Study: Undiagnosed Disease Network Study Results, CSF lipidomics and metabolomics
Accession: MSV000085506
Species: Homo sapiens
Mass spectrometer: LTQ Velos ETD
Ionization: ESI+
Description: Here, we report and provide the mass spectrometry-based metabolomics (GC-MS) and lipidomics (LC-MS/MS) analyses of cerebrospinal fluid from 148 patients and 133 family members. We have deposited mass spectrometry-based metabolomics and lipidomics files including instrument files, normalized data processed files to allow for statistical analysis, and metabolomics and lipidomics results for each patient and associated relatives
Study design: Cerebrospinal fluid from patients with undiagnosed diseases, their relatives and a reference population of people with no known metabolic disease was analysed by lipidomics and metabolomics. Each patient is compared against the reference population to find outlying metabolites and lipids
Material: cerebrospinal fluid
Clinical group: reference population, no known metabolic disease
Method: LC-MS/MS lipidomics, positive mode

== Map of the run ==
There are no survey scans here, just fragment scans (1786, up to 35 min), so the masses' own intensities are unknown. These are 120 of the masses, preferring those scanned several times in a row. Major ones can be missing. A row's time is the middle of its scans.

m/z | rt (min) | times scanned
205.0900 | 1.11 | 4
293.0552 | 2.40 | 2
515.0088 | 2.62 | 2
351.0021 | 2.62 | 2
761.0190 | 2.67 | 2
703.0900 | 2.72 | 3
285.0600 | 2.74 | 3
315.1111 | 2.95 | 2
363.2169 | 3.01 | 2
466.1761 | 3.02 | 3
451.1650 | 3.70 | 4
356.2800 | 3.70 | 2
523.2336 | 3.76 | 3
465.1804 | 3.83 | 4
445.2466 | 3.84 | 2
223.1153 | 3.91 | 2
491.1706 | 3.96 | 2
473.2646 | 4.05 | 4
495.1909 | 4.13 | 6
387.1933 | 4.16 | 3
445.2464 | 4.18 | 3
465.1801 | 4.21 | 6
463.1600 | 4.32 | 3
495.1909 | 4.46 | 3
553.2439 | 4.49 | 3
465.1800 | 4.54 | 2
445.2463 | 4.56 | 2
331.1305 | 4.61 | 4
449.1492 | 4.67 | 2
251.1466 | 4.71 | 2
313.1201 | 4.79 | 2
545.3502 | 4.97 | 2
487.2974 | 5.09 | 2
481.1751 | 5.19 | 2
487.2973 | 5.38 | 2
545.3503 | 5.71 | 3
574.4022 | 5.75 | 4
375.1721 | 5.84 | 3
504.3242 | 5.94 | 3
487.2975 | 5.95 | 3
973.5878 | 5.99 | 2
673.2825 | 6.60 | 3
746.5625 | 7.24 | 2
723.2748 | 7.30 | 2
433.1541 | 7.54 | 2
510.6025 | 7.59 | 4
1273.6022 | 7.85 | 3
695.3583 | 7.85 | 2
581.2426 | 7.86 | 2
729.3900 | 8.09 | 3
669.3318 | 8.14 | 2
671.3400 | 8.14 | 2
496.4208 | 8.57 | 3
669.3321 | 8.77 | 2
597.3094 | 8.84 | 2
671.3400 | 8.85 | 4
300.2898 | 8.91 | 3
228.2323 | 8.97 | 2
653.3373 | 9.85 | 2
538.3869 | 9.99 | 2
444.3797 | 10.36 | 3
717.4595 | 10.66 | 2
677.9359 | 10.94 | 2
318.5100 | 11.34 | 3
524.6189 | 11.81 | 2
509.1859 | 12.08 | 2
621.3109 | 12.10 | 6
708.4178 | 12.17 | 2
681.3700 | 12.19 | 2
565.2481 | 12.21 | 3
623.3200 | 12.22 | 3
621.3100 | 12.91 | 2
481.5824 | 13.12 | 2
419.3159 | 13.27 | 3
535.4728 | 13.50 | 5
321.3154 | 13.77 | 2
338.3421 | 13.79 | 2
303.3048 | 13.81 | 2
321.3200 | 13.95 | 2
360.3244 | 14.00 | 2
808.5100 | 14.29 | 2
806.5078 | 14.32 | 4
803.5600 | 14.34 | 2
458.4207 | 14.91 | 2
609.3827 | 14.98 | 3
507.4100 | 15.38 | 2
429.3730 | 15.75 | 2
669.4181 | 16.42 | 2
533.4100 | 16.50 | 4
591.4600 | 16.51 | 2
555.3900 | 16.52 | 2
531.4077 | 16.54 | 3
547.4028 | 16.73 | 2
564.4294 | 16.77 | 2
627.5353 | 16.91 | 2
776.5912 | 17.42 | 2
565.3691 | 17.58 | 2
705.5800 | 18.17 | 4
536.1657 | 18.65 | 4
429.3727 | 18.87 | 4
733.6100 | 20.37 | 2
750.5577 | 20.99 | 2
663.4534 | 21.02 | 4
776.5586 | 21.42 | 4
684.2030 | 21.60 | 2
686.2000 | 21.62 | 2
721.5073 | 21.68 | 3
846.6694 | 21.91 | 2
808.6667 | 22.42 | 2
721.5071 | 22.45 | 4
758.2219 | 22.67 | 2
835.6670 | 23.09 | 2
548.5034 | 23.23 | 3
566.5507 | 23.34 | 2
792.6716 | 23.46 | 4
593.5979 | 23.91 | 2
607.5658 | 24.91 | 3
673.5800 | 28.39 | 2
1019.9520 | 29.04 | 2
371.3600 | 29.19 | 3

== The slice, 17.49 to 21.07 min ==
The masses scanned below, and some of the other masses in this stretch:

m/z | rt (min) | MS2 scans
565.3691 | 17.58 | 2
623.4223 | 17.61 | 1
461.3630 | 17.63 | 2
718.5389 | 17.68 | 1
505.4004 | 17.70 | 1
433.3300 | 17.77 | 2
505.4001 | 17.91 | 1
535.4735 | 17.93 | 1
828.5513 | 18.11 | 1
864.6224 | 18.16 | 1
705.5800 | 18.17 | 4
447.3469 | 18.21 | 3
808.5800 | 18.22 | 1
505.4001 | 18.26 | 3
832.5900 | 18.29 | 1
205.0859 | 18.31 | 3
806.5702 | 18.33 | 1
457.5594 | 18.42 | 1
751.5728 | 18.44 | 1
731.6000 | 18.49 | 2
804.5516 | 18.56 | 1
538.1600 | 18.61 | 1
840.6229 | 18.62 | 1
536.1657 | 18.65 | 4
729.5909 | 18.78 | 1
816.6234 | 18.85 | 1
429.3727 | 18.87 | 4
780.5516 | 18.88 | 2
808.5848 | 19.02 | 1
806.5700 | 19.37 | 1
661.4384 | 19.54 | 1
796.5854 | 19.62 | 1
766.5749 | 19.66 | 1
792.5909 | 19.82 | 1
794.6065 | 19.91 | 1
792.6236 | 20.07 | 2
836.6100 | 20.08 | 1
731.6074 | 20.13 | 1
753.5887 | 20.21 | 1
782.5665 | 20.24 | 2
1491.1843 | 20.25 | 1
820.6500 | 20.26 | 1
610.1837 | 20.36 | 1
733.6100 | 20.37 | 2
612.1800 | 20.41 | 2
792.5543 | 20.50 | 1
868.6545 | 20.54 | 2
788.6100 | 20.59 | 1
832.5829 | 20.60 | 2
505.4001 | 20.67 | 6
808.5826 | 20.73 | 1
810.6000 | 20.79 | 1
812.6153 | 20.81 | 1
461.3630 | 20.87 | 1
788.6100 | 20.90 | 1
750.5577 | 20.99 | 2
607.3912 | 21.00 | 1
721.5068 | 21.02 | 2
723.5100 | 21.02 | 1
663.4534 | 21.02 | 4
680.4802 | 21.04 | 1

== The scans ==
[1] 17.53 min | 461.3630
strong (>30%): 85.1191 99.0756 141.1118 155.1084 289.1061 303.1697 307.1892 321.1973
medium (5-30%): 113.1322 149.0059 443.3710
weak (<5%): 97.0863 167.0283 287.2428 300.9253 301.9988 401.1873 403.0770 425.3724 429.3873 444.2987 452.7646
Composition C29H49O4+; not identified further. A better scan would help confirm this. Some main peaks are unassigned, so the spectrum may be mixed.

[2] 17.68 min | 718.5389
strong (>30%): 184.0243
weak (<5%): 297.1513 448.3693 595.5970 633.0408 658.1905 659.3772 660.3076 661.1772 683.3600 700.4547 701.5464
Best ion formula, uncertain: C39H77NO8P+. Estimated probability 0.70. Class: Glycerophospholipids.
Peak formulas, by exact mass: 184.0243 C7H6NO5+

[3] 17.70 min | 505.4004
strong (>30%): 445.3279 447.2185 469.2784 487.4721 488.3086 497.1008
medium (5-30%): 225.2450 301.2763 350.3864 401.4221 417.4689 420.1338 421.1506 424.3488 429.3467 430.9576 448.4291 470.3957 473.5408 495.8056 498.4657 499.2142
Best ion formula, uncertain: C30H53N2O4+. A better scan would help confirm this. Some main peaks are unassigned, so the spectrum may be mixed.

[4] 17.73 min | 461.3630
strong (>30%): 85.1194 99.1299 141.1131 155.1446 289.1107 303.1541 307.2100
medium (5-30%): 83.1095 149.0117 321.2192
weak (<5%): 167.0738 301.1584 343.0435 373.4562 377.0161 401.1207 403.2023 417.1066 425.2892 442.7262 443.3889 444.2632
Composition C29H49O4+; not identified further. A better scan would help confirm this. Some main peaks are unassigned, so the spectrum may be mixed.

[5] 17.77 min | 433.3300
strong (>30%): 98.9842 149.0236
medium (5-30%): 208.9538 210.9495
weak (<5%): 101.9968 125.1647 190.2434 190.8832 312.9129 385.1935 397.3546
Best ion formula, uncertain: C27H45O4+. Estimated probability 0.58.
Peak formulas, by exact mass: 149.0236 C8H5O3+
Ranked candidates for C27H44O4 [M+H]+: 2-O-decyl 1-O-nonyl benzene-1,2-dicarboxylate, CCCCCCCCCCOC(=O)c1ccccc1C(=O)OCCCCCCCCC: 0.16 | none of these: 0.84

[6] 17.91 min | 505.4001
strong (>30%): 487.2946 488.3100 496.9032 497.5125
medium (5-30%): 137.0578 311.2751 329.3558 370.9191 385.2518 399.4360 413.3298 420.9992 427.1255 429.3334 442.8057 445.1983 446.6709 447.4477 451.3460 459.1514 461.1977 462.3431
Best ion formula, uncertain: C30H53N2O4+. A better scan would help confirm this. Some main peaks are unassigned, so the spectrum may be mixed.

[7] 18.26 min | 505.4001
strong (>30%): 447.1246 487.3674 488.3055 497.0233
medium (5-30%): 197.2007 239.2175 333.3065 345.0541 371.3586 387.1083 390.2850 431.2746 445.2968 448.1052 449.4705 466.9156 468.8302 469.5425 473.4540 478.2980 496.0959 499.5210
Best ion formula, uncertain: C30H53N2O4+. A better scan would help confirm this.

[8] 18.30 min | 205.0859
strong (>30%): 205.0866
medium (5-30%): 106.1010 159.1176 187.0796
Best ion formula, uncertain: C12H13O3+.

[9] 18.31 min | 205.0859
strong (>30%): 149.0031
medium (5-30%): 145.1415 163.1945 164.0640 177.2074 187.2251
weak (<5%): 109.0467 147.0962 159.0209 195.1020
Best ion formula, uncertain: C12H13O3+. Some main peaks are unassigned, so the spectrum may be mixed.

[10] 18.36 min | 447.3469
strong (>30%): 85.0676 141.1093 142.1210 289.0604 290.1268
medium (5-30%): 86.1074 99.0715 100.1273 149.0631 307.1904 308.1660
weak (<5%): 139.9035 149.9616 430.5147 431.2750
Best ion formula, uncertain: C28H47O4+. Some main peaks are unassigned, so the spectrum may be mixed.

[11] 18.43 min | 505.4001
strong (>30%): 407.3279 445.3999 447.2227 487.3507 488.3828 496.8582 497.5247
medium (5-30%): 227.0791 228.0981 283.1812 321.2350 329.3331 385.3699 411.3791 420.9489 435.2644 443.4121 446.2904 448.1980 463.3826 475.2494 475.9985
Best ion formula, uncertain: C30H53N2O4+. A better scan would help confirm this.

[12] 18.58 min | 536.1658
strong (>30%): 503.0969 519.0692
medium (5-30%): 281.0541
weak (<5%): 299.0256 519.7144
Likely siloxane background ion. A better scan would help confirm this. Estimated probability 0.93.

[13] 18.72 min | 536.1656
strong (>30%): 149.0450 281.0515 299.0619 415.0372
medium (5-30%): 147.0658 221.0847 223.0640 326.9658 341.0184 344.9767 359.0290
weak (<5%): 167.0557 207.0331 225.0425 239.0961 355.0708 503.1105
Small ions: 149.0450 C5H9O5+, 147.0658 C6H11O4+. Formula: undetermined. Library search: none.

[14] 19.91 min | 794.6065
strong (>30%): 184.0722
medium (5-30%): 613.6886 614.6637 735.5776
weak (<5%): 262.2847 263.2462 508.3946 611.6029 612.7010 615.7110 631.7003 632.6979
Lipid: PC O-38:5 (C46H84NO7P, [M+H]+).

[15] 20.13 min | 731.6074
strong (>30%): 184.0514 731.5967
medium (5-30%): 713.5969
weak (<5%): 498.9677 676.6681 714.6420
Best ion formula, uncertain: C41H84N2O6P+. Estimated probability 0.89.
Peak formulas, by exact mass: 184.0514 C12H8O2+• | 713.5969 C41H82N2O5P+

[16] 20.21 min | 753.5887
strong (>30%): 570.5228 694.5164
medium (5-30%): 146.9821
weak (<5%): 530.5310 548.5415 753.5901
Lipid SM 36:1;O2 (C41H83N2O6P, [M+Na]+); chains and positions are not fixed. Estimated probability 0.98.
Peak formulas, by exact mass: 146.9821 C2H5NaO4P+ | 570.5228 C36H69NNaO2+ | 694.5164 C38H74NNaO6P+ | 753.5901 C41H83N2NaO6P+ precursor

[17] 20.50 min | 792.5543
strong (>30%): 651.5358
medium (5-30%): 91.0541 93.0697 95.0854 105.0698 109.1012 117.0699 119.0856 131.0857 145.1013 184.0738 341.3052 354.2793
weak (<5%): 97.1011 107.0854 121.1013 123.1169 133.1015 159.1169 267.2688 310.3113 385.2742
Composition C45H79NO8P+; not identified further. Estimated probability 0.99. Class: Glycerophospholipids.
Peak formulas, by exact mass: 91.0541 C7H7+ | 93.0697 C7H9+ | 95.0854 C7H11+ | 97.1011 C7H13+ | 105.0698 C8H9+ | 109.1012 C8H13+ | 117.0699 C9H9+ | 119.0856 C9H11+ | 131.0857 C10H11+ | 145.1013 C11H13+ | 184.0738 C5H15NO4P+ | 341.3052 C21H41O3+ | 354.2793 C24H36NO+ | 385.2742 C25H37O3+ | 651.5358 C43H71O4+

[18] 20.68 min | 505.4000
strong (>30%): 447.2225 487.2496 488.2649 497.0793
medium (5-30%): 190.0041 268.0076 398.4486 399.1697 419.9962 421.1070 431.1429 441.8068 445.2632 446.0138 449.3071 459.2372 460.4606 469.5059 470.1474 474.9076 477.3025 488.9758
Best ion formula, uncertain: C30H53N2O4+. A better scan would help confirm this. Some main peaks are unassigned, so the spectrum may be mixed.

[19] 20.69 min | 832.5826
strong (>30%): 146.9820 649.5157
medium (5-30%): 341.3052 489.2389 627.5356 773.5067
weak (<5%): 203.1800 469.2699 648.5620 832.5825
A weak lead: PC 38:4, C46H84NO8P, [M+Na]+. Estimated probability 0.50.
Peak formulas, by exact mass: 146.9820 C2H5NaO4P+ | 341.3052 C21H41O3+ | 489.2389 C25H39NaO6P+ | 627.5356 C41H71O4+ | 832.5825 C46H84NNaO8P+ precursor

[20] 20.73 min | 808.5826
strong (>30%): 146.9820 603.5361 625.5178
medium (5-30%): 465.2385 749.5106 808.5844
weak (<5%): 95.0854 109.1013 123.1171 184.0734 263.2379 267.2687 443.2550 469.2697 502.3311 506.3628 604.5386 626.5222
Composition C44H84NNaO8P+; not identified further. Estimated probability 0.95. Class: Glycerophospholipids.
Peak formulas, by exact mass: 146.9820 C2H5NaO4P+ | 465.2385 C23H39NaO6P+ | 603.5361 C39H71O4+ | 749.5106 C41H75NaO8P+ | 808.5844 C44H84NNaO8P+ precursor

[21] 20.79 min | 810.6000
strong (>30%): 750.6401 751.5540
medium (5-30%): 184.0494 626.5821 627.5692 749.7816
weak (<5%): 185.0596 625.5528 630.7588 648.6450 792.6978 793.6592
Probably PC 38:4, C46H84NO8P, as [M+H]+. Estimated probability 0.77.
Peak formulas, by exact mass: 751.5540 C43H78NO7P+•

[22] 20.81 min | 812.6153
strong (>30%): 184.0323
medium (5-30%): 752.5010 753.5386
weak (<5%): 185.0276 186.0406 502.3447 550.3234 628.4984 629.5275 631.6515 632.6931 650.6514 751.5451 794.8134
A weak lead: PC 38:3, C46H86NO8P, [M+H]+. A better scan would help confirm this. Estimated probability 0.66.

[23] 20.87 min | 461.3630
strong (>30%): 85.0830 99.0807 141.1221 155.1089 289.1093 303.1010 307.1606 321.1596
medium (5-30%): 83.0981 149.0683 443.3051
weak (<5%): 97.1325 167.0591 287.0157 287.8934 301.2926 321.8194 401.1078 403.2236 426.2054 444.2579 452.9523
Composition C29H49O4+; not identified further. A better scan would help confirm this. Some main peaks are unassigned, so the spectrum may be mixed.

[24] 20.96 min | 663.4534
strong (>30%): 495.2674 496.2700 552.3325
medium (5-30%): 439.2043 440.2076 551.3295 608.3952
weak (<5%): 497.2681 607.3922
Likely Tris(2,4-di-tert-butylphenyl)phosphate, CC(C)(C)c1ccc(OP(=O)(Oc2ccc(C(C)(C)C)cc2C(C)(C)C)Oc2ccc(C(C)(C)C)cc2C(C)(C)C)c(C(C)(C)C)c1 (C42H63O4P, [M+H]+).

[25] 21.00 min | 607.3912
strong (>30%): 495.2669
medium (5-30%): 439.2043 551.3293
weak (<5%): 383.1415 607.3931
Likely formula C38H55O4P ([M+H]+, ion C38H56O4P+). Estimated probability 0.88. Class: Organic phosphoric acids and derivatives.
Peak formulas, by exact mass: 439.2043 C26H32O4P+ | 495.2669 C30H40O4P+ | 551.3293 C34H48O4P+ | 607.3931 C38H56O4P+ precursor
Ranked candidates for C38H55O4P [M+H]+: CC(C)(C)c1ccc(OP(=O)(Oc2ccc(C(C)(C)C)cc2C(C)(C)C)Oc2ccc(C(C)(C)C)cc2C(C)(C)C)cc1 (in silico): 0.16 | (2-tert-butylphenyl) bis(2,4-ditert-butylphenyl) phosphate, CC(C)(C)c1ccc(OP(=O)(Oc2ccccc2C(C)(C)C)Oc2ccc(C(C)(C)C)cc2C(C)(C)C)c(C(C)(C)C)c1: 0.04 | none of these: 0.80

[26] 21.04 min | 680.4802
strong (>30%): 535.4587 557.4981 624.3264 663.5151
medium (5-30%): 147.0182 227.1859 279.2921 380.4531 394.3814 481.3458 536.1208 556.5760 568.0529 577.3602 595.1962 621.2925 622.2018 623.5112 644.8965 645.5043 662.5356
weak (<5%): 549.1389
Best ion formula, uncertain: C42H67NO4P+. This ion alone may not settle the call.

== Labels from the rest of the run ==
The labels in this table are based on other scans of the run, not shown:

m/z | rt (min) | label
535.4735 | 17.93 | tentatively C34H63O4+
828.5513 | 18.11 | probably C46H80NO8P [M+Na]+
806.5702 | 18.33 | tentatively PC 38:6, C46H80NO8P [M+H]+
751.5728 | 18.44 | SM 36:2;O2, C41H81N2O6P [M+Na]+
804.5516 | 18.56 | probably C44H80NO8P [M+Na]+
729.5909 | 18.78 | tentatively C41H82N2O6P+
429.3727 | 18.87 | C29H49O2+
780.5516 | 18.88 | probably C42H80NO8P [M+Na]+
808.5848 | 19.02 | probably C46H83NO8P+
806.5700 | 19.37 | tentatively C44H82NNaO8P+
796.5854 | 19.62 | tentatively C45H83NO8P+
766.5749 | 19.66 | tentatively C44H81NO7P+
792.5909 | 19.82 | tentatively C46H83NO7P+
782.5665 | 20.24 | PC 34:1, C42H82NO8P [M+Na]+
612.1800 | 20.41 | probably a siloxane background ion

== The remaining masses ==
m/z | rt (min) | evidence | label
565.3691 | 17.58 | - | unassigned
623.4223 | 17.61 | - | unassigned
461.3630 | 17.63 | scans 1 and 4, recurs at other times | probably C29H49O4+ (the spectrum may be mixed) (perhaps background, or a peak's tail)
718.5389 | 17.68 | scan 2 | tentatively C39H77NO8P+
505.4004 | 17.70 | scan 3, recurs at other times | tentatively C30H53N2O4+ (the spectrum may be mixed) (perhaps background, or a peak's tail)
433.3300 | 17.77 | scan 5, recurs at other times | tentatively C27H45O4+ (perhaps background, or a peak's tail)
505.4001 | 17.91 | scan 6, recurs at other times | tentatively C30H53N2O4+ (the spectrum may be mixed) (perhaps background, or a peak's tail)
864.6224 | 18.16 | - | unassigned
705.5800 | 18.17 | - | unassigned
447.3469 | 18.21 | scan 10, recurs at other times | tentatively C28H47O4+ (the spectrum may be mixed) (perhaps background, or a peak's tail)
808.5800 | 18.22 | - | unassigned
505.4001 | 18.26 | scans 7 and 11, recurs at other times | tentatively C30H53N2O4+ (perhaps background, or a peak's tail)
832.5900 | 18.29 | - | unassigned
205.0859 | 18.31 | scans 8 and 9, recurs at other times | tentatively C12H13O3+ (perhaps background, or a peak's tail)
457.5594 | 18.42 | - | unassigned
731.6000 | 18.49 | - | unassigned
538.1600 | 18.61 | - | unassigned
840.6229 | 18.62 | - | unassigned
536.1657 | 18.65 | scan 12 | probably a siloxane background ion
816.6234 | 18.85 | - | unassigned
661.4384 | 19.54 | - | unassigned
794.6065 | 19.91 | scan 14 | PC O-38:5, C46H84NO7P [M+H]+
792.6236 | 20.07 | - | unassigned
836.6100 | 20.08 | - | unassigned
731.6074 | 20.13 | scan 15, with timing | probably [M+H]+ of the molecule that gives 753.5887 (SM 36:1;O2)
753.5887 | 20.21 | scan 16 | SM 36:1;O2, C41H83N2O6P [M+Na]+
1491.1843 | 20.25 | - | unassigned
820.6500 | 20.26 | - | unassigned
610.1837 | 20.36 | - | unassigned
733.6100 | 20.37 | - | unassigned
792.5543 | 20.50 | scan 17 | C45H79NO8P+
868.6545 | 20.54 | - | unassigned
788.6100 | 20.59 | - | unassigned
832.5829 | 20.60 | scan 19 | tentatively PC 38:4, C46H84NO8P [M+Na]+
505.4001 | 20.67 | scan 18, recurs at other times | tentatively C30H53N2O4+ (the spectrum may be mixed) (perhaps background, or a peak's tail)
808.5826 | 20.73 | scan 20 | C44H84NNaO8P+
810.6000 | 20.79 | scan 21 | likely PC 38:4, C46H84NO8P [M+H]+
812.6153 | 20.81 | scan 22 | tentatively PC 38:3, C46H86NO8P [M+H]+
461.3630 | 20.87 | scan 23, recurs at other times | probably C29H49O4+ (the spectrum may be mixed) (perhaps background, or a peak's tail)
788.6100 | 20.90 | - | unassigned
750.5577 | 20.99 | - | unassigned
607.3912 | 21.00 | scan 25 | probably C38H55O4P [M+H]+
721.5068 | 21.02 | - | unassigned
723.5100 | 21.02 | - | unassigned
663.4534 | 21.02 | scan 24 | likely Tris(2,4-di-tert-butylphenyl)phosphate, C42H63O4P [M+H]+, usually a lab contaminant
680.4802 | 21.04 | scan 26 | tentatively C42H67NO4P+

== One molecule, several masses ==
- At 20.21 min, 2 masses probably come from one molecule, SM 36:1;O2 (C41H83N2O6P): 753.5887 [M+Na]+ and 731.6074 [M+H]+.